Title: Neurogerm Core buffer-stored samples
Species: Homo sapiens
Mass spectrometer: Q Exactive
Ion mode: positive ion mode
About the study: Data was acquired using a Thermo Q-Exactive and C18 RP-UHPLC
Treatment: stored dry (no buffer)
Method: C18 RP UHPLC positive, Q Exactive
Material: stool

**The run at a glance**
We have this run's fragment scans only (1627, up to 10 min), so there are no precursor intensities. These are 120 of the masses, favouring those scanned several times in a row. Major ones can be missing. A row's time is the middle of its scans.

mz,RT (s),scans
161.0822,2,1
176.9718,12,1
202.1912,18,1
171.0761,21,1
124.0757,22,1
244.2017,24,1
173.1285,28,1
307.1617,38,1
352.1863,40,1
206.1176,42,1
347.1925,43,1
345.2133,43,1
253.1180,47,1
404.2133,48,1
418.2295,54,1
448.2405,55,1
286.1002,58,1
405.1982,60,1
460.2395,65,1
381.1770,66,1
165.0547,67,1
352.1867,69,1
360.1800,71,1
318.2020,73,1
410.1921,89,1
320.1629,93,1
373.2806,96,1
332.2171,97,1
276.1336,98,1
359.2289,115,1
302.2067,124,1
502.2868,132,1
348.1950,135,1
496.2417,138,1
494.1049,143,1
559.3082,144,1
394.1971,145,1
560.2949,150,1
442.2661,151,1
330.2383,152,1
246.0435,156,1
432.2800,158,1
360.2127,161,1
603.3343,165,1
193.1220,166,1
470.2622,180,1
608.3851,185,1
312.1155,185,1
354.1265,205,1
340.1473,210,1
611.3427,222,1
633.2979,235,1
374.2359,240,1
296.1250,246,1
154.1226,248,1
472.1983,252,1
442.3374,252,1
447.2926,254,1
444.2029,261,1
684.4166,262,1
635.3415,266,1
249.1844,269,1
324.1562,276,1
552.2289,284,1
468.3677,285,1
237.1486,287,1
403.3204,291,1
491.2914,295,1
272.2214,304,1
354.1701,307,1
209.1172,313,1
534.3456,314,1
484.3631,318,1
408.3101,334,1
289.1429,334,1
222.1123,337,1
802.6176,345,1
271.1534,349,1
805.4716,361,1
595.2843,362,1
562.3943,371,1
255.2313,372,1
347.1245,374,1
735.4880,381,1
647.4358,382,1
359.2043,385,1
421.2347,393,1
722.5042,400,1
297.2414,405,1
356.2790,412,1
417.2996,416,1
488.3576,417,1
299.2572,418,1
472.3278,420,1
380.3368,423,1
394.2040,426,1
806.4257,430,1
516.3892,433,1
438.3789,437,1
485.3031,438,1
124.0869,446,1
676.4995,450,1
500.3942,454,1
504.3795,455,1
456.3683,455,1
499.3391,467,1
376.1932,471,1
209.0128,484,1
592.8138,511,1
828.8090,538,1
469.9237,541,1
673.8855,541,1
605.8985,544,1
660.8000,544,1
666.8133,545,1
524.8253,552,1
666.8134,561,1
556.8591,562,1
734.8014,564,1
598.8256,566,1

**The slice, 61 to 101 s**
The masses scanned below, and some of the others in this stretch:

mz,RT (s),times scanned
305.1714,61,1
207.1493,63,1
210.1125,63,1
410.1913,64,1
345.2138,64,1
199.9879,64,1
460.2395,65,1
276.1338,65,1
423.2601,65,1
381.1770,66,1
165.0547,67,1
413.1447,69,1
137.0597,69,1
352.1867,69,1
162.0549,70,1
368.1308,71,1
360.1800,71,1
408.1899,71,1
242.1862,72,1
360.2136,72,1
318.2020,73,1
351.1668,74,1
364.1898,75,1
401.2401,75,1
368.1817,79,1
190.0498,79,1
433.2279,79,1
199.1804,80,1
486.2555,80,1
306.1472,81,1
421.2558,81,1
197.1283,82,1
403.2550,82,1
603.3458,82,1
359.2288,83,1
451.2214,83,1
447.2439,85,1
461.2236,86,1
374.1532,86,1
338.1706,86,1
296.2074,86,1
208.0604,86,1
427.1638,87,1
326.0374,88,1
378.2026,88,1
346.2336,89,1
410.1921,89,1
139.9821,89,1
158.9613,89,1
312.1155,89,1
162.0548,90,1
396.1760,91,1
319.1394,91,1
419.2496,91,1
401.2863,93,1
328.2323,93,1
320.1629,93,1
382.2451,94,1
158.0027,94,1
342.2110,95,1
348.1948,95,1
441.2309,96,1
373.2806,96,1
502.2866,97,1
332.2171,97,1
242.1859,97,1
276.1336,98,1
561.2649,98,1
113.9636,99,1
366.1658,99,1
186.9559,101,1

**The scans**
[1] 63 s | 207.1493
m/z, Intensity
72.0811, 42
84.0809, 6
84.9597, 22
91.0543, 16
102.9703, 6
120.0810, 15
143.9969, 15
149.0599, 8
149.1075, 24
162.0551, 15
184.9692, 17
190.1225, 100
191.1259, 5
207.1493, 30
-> Likely formula C12H18N2O ([M+H]+, ion C12H19N2O+). Estimated probability 0.97.
Peaks:
  m/z 72.0811 C4H10N+
  m/z 84.0809 C5H10N+
  m/z 91.0543 C7H7+
  m/z 120.0810 C8H10N+ (C4H9NO lost)
  m/z 149.1075 C9H13N2+ (C3H6O lost)
  m/z 190.1225 C12H16NO+ (NH3 lost)
  m/z 207.1493 C12H19N2O+ precursor
Candidates for C12H18N2O [M+H]+, with the chance of each:
  N-(4-aminobutyl)-2-phenylacetamide, NCCCCNC(=O)Cc1ccccc1 (in silico) (0.22)
  something else (0.78)

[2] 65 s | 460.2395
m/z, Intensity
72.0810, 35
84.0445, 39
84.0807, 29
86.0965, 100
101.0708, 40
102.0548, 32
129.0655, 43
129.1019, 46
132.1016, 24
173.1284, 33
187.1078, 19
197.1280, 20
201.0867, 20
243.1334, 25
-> Likely formula C19H33N5O8 ([M+H]+, ion C19H34N5O8+). Estimated probability 0.92.
Peaks:
  m/z 72.0810 C4H10N+
  m/z 84.0445 C4H6NO+
  m/z 84.0807 C5H10N+
  m/z 86.0965 C5H12N+
  m/z 101.0708 C4H9N2O+
  m/z 102.0548 C4H8NO2+
  m/z 129.0655 C5H9N2O2+
  m/z 129.1019 C6H13N2O+
  m/z 132.1016 C6H14NO2+
  m/z 173.1284 C8H17N2O2+
  m/z 187.1078 C8H15N2O3+
  m/z 197.1280 C10H17N2O2+
  m/z 201.0867 C8H13N2O4+
  m/z 243.1334 C11H19N2O4+

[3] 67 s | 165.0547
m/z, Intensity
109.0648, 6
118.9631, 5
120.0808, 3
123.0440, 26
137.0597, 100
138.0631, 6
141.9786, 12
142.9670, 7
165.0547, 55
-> The ion is C9H9O3+. Estimated probability 0.97.
Peaks:
  m/z 109.0648 C7H9O+ (C2O2 lost)
  m/z 123.0440 C7H7O2+ (C2H2O lost)
  m/z 137.0597 C8H9O2+ (CO lost)
  m/z 165.0547 C9H9O3+ precursor

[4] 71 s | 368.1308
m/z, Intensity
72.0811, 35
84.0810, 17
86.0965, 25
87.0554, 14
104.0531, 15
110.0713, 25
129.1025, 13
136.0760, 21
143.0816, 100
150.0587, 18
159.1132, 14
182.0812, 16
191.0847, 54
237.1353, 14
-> Best ion formula, uncertain: C13H26N3O5S2+. Estimated probability 0.58.
Peaks:
  m/z 72.0811 C4H10N+
  m/z 84.0810 C5H10N+
  m/z 86.0965 C5H12N+
  m/z 87.0554 C3H7N2O+
  m/z 104.0531 C4H10NS+
  m/z 110.0713 C5H8N3+
  m/z 129.1025 C6H13N2O+
  m/z 136.0760 C8H10NO+
  m/z 143.0816 C6H11N2O2+
  m/z 150.0587 C5H12NO2S+
  m/z 159.1132 C7H15N2O2+
  m/z 182.0812 C9H12NO3+
  m/z 191.0847 C7H15N2O2S+
Candidates for C13H25N3O5S2 [M+H]+, with the chance of each:
  Ser-Met-Met, CSCCC(NC(=O)C(CCSC)NC(=O)C(N)CO)C(=O)O (0.21)
  Met-Ser-Met, CSCCC(N)C(=O)NC(CO)C(=O)NC(CCSC)C(=O)O (0.13)
  CSCCC(NC(=O)C(CSC)NC(=O)C(N)C(C)O)C(=O)O (in silico) (0.03)
  something else (0.63)

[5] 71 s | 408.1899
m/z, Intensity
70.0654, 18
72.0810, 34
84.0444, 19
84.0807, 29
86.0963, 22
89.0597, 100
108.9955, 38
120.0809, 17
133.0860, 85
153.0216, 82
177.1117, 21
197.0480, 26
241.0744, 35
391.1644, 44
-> The ion is C14H34NO10S+. Estimated probability 0.92.
Peaks:
  m/z 89.0597 C4H9O2+
  m/z 108.9955 C2H5O3S+
  m/z 133.0860 C6H13O3+
  m/z 153.0216 C4H9O4S+
  m/z 177.1117 C8H17O4+
  m/z 197.0480 C6H13O5S+
  m/z 391.1644 C14H31O10S+ (NH3 lost)

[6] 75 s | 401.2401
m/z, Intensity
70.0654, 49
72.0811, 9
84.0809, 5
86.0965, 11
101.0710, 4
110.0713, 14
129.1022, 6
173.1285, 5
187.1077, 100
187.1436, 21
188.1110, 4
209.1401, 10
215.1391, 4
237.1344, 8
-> Likely formula C18H32N4O6 ([M+H]+, ion C18H33N4O6+). Estimated probability 0.98. Class: Polypeptides.
Peaks:
  m/z 70.0654 C4H8N+
  m/z 72.0811 C4H10N+
  m/z 84.0809 C5H10N+
  m/z 86.0965 C5H12N+
  m/z 101.0710 C4H9N2O+
  m/z 110.0713 C5H8N3+
  m/z 129.1022 C6H13N2O+
  m/z 173.1285 C8H17N2O2+
  m/z 187.1077 C8H15N2O3+
  m/z 187.1436 C9H19N2O2+
  m/z 209.1401 C10H17N4O+
  m/z 237.1344 C11H17N4O2+
Candidates for C18H32N4O6 [M+H]+, with the chance of each:
  CCC(C)C(NC(=O)C(N)C(C)O)C(=O)N1CCCC1C(=O)NC(C)C(=O)O (in silico) (0.08)
  CC(C)CC(NC(=O)C(N)C(C)O)C(=O)N1CCCC1C(=O)NC(C)C(=O)O (in silico) (0.06)
  something else (0.86)

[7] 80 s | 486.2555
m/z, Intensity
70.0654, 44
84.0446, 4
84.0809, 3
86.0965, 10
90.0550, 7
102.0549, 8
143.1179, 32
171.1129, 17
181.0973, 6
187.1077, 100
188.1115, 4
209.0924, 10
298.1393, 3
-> Likely formula C21H35N5O8 ([M+H]+, ion C21H36N5O8+). Estimated probability 0.99.
Peaks:
  m/z 70.0654 C4H8N+
  m/z 86.0965 C5H12N+
  m/z 90.0550 C3H8NO2+
  m/z 102.0549 C4H8NO2+
  m/z 143.1179 C7H15N2O+
  m/z 171.1129 C8H15N2O2+
  m/z 181.0973 C9H13N2O2+
  m/z 187.1077 C8H15N2O3+
  m/z 209.0924 C10H13N2O3+

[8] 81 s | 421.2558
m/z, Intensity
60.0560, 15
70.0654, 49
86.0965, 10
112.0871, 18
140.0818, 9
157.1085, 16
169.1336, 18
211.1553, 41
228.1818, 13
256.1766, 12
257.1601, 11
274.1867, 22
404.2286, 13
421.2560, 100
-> Likely formula C20H32N6O4 ([M+H]+, ion C20H33N6O4+). Estimated probability 1.00. Class: Polypeptides.
Peaks:
  m/z 70.0654 C4H8N+
  m/z 86.0965 C5H12N+
  m/z 112.0871 C5H10N3+
  m/z 140.0818 C6H10N3O+
  m/z 157.1085 C6H13N4O+
  m/z 169.1336 C9H17N2O+
  m/z 211.1553 C10H19N4O+
  m/z 228.1818 C10H22N5O+
  m/z 256.1766 C11H22N5O2+
  m/z 257.1601 C11H21N4O3+
  m/z 274.1867 C11H24N5O3+
  m/z 404.2286 C20H30N5O4+ (NH3 lost)
  m/z 421.2560 C20H33N6O4+ precursor
Candidates for C20H32N6O4 [M+H]+, with the chance of each:
  Arg-Val-Phe, CC(C)C(NC(=O)C(N)CCCN=C(N)N)C(=O)NC(Cc1ccccc1)C(=O)O (0.49)
  something else (0.51)

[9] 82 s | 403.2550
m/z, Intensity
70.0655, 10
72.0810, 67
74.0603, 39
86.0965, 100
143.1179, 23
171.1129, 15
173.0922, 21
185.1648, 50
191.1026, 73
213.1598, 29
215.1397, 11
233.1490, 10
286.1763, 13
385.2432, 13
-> Likely formula C18H34N4O6 ([M+H]+, ion C18H35N4O6+). Estimated probability 0.96. Class: Polypeptides.
Peaks:
  m/z 70.0655 C4H8N+
  m/z 72.0810 C4H10N+
  m/z 74.0603 C3H8NO+
  m/z 86.0965 C5H12N+
  m/z 143.1179 C7H15N2O+
  m/z 171.1129 C8H15N2O2+
  m/z 173.0922 C7H13N2O3+
  m/z 185.1648 C10H21N2O+
  m/z 191.1026 C7H15N2O4+
  m/z 213.1598 C11H21N2O2+
  m/z 215.1397 C10H19N2O3+
  m/z 233.1490 C10H21N2O4+
  m/z 286.1763 C13H24N3O4+
  m/z 385.2432 C18H33N4O5+ (H2O lost)

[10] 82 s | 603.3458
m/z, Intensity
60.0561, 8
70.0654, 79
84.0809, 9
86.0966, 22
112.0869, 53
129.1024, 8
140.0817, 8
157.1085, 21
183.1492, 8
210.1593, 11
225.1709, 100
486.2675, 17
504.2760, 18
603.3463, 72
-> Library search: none. Formula: undetermined. By mass alone: 157.1085 C6H13N4O+, 140.0817 C6H10N3O+, 129.1024 C6H13N2O+, 112.0869 C5H10N3+, 86.0966 C5H12N+, 84.0809 C5H10N+, 70.0654 C4H8N+. Commonly read as 86.0966 (leucine or isoleucine immonium), 70.0654 (proline immonium), though other structures fit.

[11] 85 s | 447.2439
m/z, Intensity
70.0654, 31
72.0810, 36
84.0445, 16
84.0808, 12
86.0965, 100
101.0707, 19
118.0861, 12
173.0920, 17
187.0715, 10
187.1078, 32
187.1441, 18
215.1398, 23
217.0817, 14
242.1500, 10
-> Likely formula C19H34N4O8 ([M+H]+, ion C19H35N4O8+). Estimated probability 0.96.
Peaks:
  m/z 70.0654 C4H8N+
  m/z 72.0810 C4H10N+
  m/z 84.0445 C4H6NO+
  m/z 84.0808 C5H10N+
  m/z 86.0965 C5H12N+
  m/z 101.0707 C4H9N2O+
  m/z 118.0861 C5H12NO2+
  m/z 173.0920 C7H13N2O3+
  m/z 187.0715 C7H11N2O4+
  m/z 187.1078 C8H15N2O3+
  m/z 187.1441 C9H19N2O2+
  m/z 215.1398 C10H19N2O3+
  m/z 217.0817 C8H13N2O5+
  m/z 242.1500 C11H20N3O3+

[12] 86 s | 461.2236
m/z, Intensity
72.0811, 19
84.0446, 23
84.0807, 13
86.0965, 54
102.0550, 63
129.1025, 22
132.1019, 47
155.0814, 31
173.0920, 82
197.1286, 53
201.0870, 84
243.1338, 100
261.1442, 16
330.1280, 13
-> Likely formula C19H32N4O9 ([M+H]+, ion C19H33N4O9+). Estimated probability 0.99. Class: Polypeptides.
Peaks:
  m/z 72.0811 C4H10N+
  m/z 84.0446 C4H6NO+
  m/z 84.0807 C5H10N+
  m/z 86.0965 C5H12N+
  m/z 102.0550 C4H8NO2+
  m/z 129.1025 C6H13N2O+
  m/z 132.1019 C6H14NO2+
  m/z 155.0814 C7H11N2O2+
  m/z 173.0920 C7H13N2O3+
  m/z 197.1286 C10H17N2O2+
  m/z 201.0870 C8H13N2O4+
  m/z 243.1338 C11H19N2O4+
  m/z 261.1442 C11H21N2O5+

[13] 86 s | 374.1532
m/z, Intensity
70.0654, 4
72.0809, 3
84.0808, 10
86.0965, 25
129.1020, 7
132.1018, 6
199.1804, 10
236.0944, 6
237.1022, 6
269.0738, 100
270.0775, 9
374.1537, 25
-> Level 4: C19H23N3O3S | [M+H]+.
Peaks:
  m/z 70.0654 C4H8N+
  m/z 84.0808 C5H10N+
  m/z 86.0965 C5H12N+
  m/z 129.1020 C6H13N2O+
  m/z 132.1018 C6H14NO2+
  m/z 237.1022 C15H13N2O+
  m/z 269.0738 C15H13N2OS+
  m/z 374.1537 C19H24N3O3S+ precursor

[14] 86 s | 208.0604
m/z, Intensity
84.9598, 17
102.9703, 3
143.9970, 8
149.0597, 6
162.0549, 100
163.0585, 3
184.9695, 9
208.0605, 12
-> Likely formula C10H9NO4 ([M+H]+, ion C10H10NO4+). Estimated probability 0.90.
Peaks:
  m/z 149.0597 C9H9O2+ (CHNO2 lost)
  m/z 162.0549 C9H8NO2+ (CH2O2 lost)
  m/z 208.0605 C10H10NO4+ precursor

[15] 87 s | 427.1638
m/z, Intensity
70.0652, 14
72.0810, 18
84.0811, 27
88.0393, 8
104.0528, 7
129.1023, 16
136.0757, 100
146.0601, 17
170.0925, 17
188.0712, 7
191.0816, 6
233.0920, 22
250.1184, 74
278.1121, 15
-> Likely formula C18H26N4O6S ([M+H]+, ion C18H27N4O6S+). Estimated probability 0.80.
Peaks:
  m/z 70.0652 C4H8N+
  m/z 72.0810 C4H10N+
  m/z 84.0811 C5H10N+
  m/z 88.0393 C3H6NO2+
  m/z 104.0528 C4H10NS+
  m/z 129.1023 C6H13N2O+
  m/z 136.0757 C8H10NO+
  m/z 146.0601 C9H8NO+
  m/z 170.0925 C7H12N3O2+
  m/z 188.0712 C11H10NO2+
  m/z 191.0816 C10H11N2O2+
  m/z 233.0920 C12H13N2O3+
  m/z 250.1184 C12H16N3O3+
Candidates for C18H26N4O6S [M+H]+, with the chance of each:
  Asn-Tyr-Met, CSCCC(NC(=O)C(Cc1ccc(O)cc1)NC(=O)C(N)CC(N)=O)C(=O)O (0.19)
  Tyr-Asn-Met, CSCCC(NC(=O)C(CC(N)=O)NC(=O)C(N)Cc1ccc(O)cc1)C(=O)O (0.08)
  something else (0.73)

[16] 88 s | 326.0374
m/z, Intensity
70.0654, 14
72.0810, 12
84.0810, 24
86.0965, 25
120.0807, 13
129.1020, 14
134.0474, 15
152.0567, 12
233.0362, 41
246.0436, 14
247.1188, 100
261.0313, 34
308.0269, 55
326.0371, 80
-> The ion is C11H12N5O3S2+. Estimated probability 0.96.
Peaks:
  m/z 70.0654 C4H8N+
  m/z 120.0807 C8H10N+
  m/z 134.0474 C7H6N2O+•
  m/z 152.0567 C5H6N5O+
  m/z 233.0362 C9H7N5OS+•
  m/z 246.0436 C10H8N5OS+ (CH4O2S lost)
  m/z 261.0313 C10H7N5O2S+•
  m/z 308.0269 C11H10N5O2S2+ (H2O lost)
  m/z 326.0371 C11H12N5O3S2+ precursor

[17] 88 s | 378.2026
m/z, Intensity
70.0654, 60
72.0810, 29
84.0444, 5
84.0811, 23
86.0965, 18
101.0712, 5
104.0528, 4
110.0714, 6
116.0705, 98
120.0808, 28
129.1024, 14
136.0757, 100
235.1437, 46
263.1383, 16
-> Likely formula C19H27N3O5 ([M+H]+, ion C19H28N3O5+). Estimated probability 0.97. Class: Carboxylic acids and derivatives.
Peaks:
  m/z 70.0654 C4H8N+
  m/z 72.0810 C4H10N+
  m/z 84.0444 C4H6NO+
  m/z 84.0811 C5H10N+
  m/z 86.0965 C5H12N+
  m/z 101.0712 C4H9N2O+
  m/z 110.0714 C5H8N3+
  m/z 116.0705 C5H10NO2+
  m/z 120.0808 C8H10N+
  m/z 129.1024 C6H13N2O+
  m/z 136.0757 C8H10NO+
  m/z 235.1437 C13H19N2O2+
  m/z 263.1383 C14H19N2O3+
Candidates for C19H27N3O5 [M+H]+, with the chance of each:
  Val-Tyr-Pro, CC(C)C(N)C(=O)NC(Cc1ccc(O)cc1)C(=O)N1CCCC1C(=O)O (0.27)
  Tyr-Val-Pro, CC(C)C(NC(=O)C(N)Cc1ccc(O)cc1)C(=O)N1CCCC1C(=O)O (0.20)
  something else (0.53)

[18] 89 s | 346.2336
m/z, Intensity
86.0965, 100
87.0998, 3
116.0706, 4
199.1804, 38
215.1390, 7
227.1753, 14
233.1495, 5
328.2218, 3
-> [M+H]+ of C16H31N3O5; a weak lead is Leu-Leu-Thr, CC(C)CC(N)C(=O)NC(CC(C)C)C(=O)NC(C(=O)O)C(C)O or something close to it. Estimated probability 0.51. Class: Polypeptides.
Peaks:
  m/z 86.0965 C5H12N+
  m/z 199.1804 C11H23N2O+
  m/z 215.1390 C10H19N2O3+
  m/z 227.1753 C12H23N2O2+
  m/z 233.1495 C10H21N2O4+

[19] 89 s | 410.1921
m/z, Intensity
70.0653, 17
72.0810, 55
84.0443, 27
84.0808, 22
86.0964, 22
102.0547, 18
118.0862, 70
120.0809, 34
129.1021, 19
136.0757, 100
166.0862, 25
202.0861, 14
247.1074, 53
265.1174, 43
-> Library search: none. Tentative formulas, best first: C19H28N3O7+, score 0.58. Top candidate: [M+H]+ of C19H27N3O7. Assuming C19H28N3O7+: assigned ions: 265.1174 C13H17N2O4+, 247.1074 C13H15N2O3+, 202.0861 C12H12NO2+, 166.0862 C9H12NO2+, 136.0757 C8H10NO+, 129.1021 C6H13N2O+, 120.0809 C8H10N+, 118.0862 C5H12NO2+, 102.0547 C4H8NO2+, 86.0964 C5H12N+, 84.0808 C5H10N+, 84.0443 C4H6NO+, 72.0810 C4H10N+, 70.0653 C4H8N+.

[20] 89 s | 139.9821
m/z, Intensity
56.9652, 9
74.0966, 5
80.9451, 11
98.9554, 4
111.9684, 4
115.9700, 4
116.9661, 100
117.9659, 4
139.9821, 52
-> Likely inorganic or metal-containing ion. A better scan would help confirm this. Estimated probability 0.78.

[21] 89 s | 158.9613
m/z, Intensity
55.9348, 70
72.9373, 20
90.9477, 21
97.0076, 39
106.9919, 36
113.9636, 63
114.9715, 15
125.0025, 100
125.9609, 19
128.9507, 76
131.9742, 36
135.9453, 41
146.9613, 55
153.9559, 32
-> Likely inorganic or metal-containing ion. Estimated probability 0.80.

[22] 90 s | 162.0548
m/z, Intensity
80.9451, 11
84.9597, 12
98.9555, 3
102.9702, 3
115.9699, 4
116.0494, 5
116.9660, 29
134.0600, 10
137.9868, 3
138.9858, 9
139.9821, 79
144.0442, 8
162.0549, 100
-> The ion is C9H8NO2+. Possibly formed in the source. Much of the strong signal is not assigned to this ion.

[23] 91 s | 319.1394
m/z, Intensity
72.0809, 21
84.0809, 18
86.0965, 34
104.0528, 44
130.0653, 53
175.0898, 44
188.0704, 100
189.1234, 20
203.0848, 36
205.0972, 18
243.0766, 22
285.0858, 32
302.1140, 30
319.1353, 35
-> Likely Asn-Trp, NC(=O)CC(N)C(=O)NC(Cc1c[nH]c2ccccc12)C(=O)O or a close isomer (C15H18N4O4, [M+H]+). Estimated probability 0.72. Class: Carboxylic acids and derivatives.
Peaks:
  m/z 72.0809 C4H10N+
  m/z 84.0809 C5H10N+
  m/z 86.0965 C5H12N+
  m/z 130.0653 C9H8N+
  m/z 188.0704 C11H10NO2+
  m/z 205.0972 C11H13N2O2+
  m/z 243.0766 C13H11N2O3+ (C2H8N2O lost)
  m/z 302.1140 C15H16N3O4+ (NH3 lost)

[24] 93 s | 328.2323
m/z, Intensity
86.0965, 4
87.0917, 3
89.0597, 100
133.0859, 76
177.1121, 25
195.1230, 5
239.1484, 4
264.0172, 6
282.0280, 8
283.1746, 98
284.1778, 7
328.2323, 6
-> Tentatively CCOCCOCCOCCOCCOCCOCCO (C14H30O7, [M+NH4]+). Estimated probability 0.62. Class: Organooxygen compounds.
Peaks:
  m/z 89.0597 C4H9O2+
  m/z 133.0859 C6H13O3+
  m/z 177.1121 C8H17O4+
  m/z 195.1230 C8H19O5+
  m/z 239.1484 C10H23O6+ (C4H11NO lost)
  m/z 283.1746 C12H27O7+ (C2H7N lost)
  m/z 328.2323 C14H34NO7+ precursor
Candidates for C14H30O7 [M+NH4]+, with the chance of each:
  CCOCCOCCOCCOCCOCCOCCO (0.62)
  something else (0.38)

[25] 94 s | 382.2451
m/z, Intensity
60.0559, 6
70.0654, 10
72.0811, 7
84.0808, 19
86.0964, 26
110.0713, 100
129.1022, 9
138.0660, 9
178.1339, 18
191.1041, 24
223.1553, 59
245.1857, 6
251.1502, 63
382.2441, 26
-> [M+H]+ of C18H31N5O4; a weak lead is CCC(C)C(NC(=O)C(Cc1cnc[nH]1)NC(=O)C(N)CC(C)C)C(=O)O or something close to it. Estimated probability 0.52. Class: Polypeptides.
Peaks:
  m/z 70.0654 C4H8N+
  m/z 72.0811 C4H10N+
  m/z 84.0808 C5H10N+
  m/z 86.0964 C5H12N+
  m/z 110.0713 C5H8N3+
  m/z 129.1022 C6H13N2O+
  m/z 138.0660 C6H8N3O+
  m/z 178.1339 C10H16N3+
  m/z 223.1553 C11H19N4O+
  m/z 245.1857 C12H25N2O3+
  m/z 251.1502 C12H19N4O2+
  m/z 382.2441 C18H32N5O4+ precursor

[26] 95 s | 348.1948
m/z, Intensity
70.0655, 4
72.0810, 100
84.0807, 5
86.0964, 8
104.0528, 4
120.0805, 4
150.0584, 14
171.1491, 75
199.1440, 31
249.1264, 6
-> [M+H]+ of C15H29N3O4S; a weak lead is Val-Val-Met, CSCCC(NC(=O)C(NC(=O)C(N)C(C)C)C(C)C)C(=O)O or something close to it. Estimated probability 0.55.
Peaks:
  m/z 72.0810 C4H10N+
  m/z 84.0807 C5H10N+
  m/z 86.0964 C5H12N+
  m/z 150.0584 C5H12NO2S+
  m/z 171.1491 C9H19N2O+
  m/z 199.1440 C10H19N2O2+
  m/z 249.1264 C10H21N2O3S+ (C5H9NO lost)

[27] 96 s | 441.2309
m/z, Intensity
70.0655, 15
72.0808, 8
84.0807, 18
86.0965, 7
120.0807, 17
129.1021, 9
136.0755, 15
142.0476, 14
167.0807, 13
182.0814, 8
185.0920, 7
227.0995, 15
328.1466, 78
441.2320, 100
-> Likely formula C18H34N4O7 ([M+Na]+, ion C18H34N4NaO7+). Another ion of the same compound would help confirm this. Estimated probability 0.80.
Peaks:
  m/z 70.0655 C4H8N+
  m/z 72.0808 C4H10N+
  m/z 84.0807 C5H10N+
  m/z 86.0965 C5H12N+
  m/z 120.0807 C8H10N+
  m/z 129.1021 C6H13N2O+
  m/z 136.0755 C8H10NO+
  m/z 142.0476 C4H9NNaO3+
  m/z 167.0807 C8H11N2O2+
  m/z 182.0814 C9H12NO3+
  m/z 185.0920 C8H13N2O3+
  m/z 328.1466 C12H23N3NaO6+
  m/z 441.2320 C18H34N4NaO7+ precursor

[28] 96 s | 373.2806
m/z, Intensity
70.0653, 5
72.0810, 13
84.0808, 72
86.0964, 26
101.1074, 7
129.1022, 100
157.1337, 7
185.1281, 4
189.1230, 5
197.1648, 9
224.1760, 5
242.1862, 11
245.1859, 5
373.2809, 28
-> [M+H]+ of C18H36N4O4; a weak lead is Leu-Lys-Leu, CC(C)CC(N)C(=O)NC(CCCCN)C(=O)NC(CC(C)C)C(=O)O or something close to it. Estimated probability 0.52. Class: Polypeptides.
Peaks:
  m/z 70.0653 C4H8N+
  m/z 72.0810 C4H10N+
  m/z 84.0808 C5H10N+
  m/z 86.0964 C5H12N+
  m/z 101.1074 C5H13N2+
  m/z 129.1022 C6H13N2O+
  m/z 157.1337 C8H17N2O+
  m/z 185.1281 C9H17N2O2+
  m/z 189.1230 C8H17N2O3+
  m/z 197.1648 C11H21N2O+
  m/z 224.1760 C12H22N3O+
  m/z 242.1862 C12H24N3O2+
  m/z 245.1859 C12H25N2O3+
  m/z 373.2809 C18H37N4O4+ precursor

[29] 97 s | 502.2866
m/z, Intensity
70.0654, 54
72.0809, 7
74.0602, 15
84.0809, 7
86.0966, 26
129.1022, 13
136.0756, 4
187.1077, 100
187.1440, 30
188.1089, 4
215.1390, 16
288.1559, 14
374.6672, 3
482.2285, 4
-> Likely formula C11H18N2O4 ([2M+NH4]+, ion C22H40N5O8+). Another ion of the same compound would help confirm this. Estimated probability 0.78.
Peaks:
  m/z 70.0654 C4H8N+
  m/z 72.0809 C4H10N+
  m/z 74.0602 C3H8NO+
  m/z 84.0809 C5H10N+
  m/z 86.0966 C5H12N+
  m/z 129.1022 C6H13N2O+
  m/z 187.1077 C8H15N2O3+
  m/z 187.1440 C9H19N2O2+
  m/z 215.1390 C10H19N2O3+
  m/z 288.1559 C12H22N3O5+

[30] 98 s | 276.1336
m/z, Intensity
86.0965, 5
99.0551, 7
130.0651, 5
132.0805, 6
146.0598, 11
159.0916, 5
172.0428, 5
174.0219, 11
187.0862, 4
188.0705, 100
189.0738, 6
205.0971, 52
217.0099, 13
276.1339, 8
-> Likely Alanyl-tryptophan, CC(N)C(=O)NC(Cc1c[nH]c2ccccc12)C(=O)O or a close isomer (C14H17N3O3, [M+H]+). Estimated probability 0.73. Class: Carboxylic acids and derivatives.
Peaks:
  m/z 86.0965 C5H12N+
  m/z 99.0551 C4H7N2O+
  m/z 130.0651 C9H8N+
  m/z 132.0805 C9H10N+
  m/z 146.0598 C9H8NO+
  m/z 159.0916 C10H11N2+
  m/z 187.0862 C11H11N2O+ (C3H7NO2 lost)
  m/z 188.0705 C11H10NO2+ (C3H8N2O lost)
  m/z 205.0971 C11H13N2O2+ (C3H5NO lost)
  m/z 276.1339 C14H18N3O3+ precursor

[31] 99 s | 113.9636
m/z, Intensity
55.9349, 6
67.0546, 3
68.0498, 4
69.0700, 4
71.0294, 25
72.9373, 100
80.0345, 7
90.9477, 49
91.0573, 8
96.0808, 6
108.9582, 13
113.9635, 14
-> Likely iron adduct ion: FeC2H4NO+. Estimated probability 0.97.

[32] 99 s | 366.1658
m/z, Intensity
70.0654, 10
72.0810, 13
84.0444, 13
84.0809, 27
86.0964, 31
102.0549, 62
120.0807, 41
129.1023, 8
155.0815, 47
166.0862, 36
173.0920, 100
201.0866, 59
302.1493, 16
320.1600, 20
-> [M+H]+ of C17H23N3O6; a weak lead is Glu-Ala-Phe, CC(NC(=O)C(N)CCC(=O)O)C(=O)NC(Cc1ccccc1)C(=O)O or something close to it. Estimated probability 0.52.
Peaks:
  m/z 70.0654 C4H8N+
  m/z 72.0810 C4H10N+
  m/z 84.0444 C4H6NO+
  m/z 84.0809 C5H10N+
  m/z 86.0964 C5H12N+
  m/z 102.0549 C4H8NO2+
  m/z 120.0807 C8H10N+
  m/z 129.1023 C6H13N2O+
  m/z 155.0815 C7H11N2O2+
  m/z 166.0862 C9H12NO2+
  m/z 173.0920 C7H13N2O3+
  m/z 201.0866 C8H13N2O4+
  m/z 302.1493 C16H20N3O3+ (CH2O2 + H2O lost)
  m/z 320.1600 C16H22N3O4+ (CH2O2 lost)
Candidates for C17H23N3O6 [M+H]+, with the chance of each:
  Glu-Ala-Phe, CC(NC(=O)C(N)CCC(=O)O)C(=O)NC(Cc1ccccc1)C(=O)O (0.42)
  something else (0.58)

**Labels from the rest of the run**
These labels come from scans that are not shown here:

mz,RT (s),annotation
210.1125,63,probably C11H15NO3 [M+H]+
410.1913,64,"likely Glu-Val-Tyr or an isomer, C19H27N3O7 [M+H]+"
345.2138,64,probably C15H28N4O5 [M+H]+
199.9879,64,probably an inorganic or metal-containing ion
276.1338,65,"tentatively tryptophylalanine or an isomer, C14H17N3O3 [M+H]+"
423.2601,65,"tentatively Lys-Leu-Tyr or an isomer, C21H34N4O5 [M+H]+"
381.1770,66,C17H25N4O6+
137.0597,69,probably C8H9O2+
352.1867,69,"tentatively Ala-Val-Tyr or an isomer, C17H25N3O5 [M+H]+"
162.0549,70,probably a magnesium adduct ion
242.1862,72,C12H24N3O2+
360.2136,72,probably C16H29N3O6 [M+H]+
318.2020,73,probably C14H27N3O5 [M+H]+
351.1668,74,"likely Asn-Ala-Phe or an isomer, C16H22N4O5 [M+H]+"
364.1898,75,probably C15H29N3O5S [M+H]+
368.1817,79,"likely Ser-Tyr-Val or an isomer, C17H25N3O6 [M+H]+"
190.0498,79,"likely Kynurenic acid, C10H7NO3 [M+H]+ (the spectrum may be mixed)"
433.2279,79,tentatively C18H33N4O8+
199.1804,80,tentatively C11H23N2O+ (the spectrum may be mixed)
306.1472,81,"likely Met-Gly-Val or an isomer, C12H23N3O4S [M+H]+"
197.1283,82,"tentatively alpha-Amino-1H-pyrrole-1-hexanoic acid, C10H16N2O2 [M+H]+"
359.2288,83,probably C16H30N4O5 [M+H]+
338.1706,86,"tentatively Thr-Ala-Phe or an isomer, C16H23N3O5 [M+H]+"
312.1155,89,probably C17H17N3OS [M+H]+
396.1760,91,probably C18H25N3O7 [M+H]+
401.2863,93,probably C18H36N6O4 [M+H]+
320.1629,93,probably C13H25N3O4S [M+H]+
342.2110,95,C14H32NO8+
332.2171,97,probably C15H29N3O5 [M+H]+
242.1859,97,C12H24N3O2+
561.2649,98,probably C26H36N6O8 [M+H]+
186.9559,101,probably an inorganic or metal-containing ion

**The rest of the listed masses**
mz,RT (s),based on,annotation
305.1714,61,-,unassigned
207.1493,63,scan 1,probably C12H18N2O [M+H]+
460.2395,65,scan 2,probably C19H33N5O8 [M+H]+
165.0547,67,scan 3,C9H9O3+
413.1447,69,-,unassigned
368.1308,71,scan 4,tentatively C13H26N3O5S2+
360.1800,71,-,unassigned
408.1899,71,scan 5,C14H34NO10S+
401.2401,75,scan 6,probably C18H32N4O6 [M+H]+
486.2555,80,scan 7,probably C21H35N5O8 [M+H]+
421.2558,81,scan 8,probably C20H32N6O4 [M+H]+
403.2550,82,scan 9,probably C18H34N4O6 [M+H]+
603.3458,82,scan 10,unassigned
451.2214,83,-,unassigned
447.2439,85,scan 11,probably C19H34N4O8 [M+H]+
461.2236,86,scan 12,probably C19H32N4O9 [M+H]+
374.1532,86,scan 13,probably C19H23N3O3S [M+H]+
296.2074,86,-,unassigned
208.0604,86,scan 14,probably C10H9NO4 [M+H]+
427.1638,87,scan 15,probably C18H26N4O6S [M+H]+
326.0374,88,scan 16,C11H12N5O3S2+
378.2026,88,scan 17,probably C19H27N3O5 [M+H]+
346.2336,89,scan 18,"tentatively Leu-Leu-Thr or an isomer, C16H31N3O5 [M+H]+"
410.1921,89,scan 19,unassigned
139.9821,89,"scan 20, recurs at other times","probably an inorganic or metal-containing ion (perhaps background, or a peak's tail)"
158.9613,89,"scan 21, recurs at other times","probably an inorganic or metal-containing ion (perhaps background, or a peak's tail)"
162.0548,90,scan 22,probably C9H8NO2+ (the spectrum may be mixed)
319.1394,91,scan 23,"likely Asn-Trp or an isomer, C15H18N4O4 [M+H]+"
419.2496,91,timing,probably [M+H]+ of the molecule that gives 441.2309 (C18H34N4O7)
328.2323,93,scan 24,"tentatively CCOCCOCCOCCOCCOCCOCCO, C14H30O7 [M+NH4]+, usually a lab contaminant"
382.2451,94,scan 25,"tentatively CCC(C)C(NC(=O)C(Cc1cnc[nH]1)NC(=O)C(N)CC(C)C)C(=O)O or an isomer, C18H31N5O4 [M+H]+"
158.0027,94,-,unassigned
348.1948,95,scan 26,"tentatively Val-Val-Met or an isomer, C15H29N3O4S [M+H]+"
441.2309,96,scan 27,probably C18H34N4O7 [M+Na]+
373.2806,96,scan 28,"tentatively Leu-Lys-Leu or an isomer, C18H36N4O4 [M+H]+"
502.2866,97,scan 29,probably C11H18N2O4 [2M+NH4]+
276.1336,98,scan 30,"likely Alanyl-tryptophan or an isomer, C14H17N3O3 [M+H]+"
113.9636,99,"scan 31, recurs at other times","probably an iron adduct ion (perhaps background, or a peak's tail)"
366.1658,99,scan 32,"tentatively Glu-Ala-Phe or an isomer, C17H23N3O6 [M+H]+"

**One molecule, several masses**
- At 96 s, 2 masses probably come from one molecule, C18H34N4O7: 441.2309 [M+Na]+ and 419.2496 [M+H]+.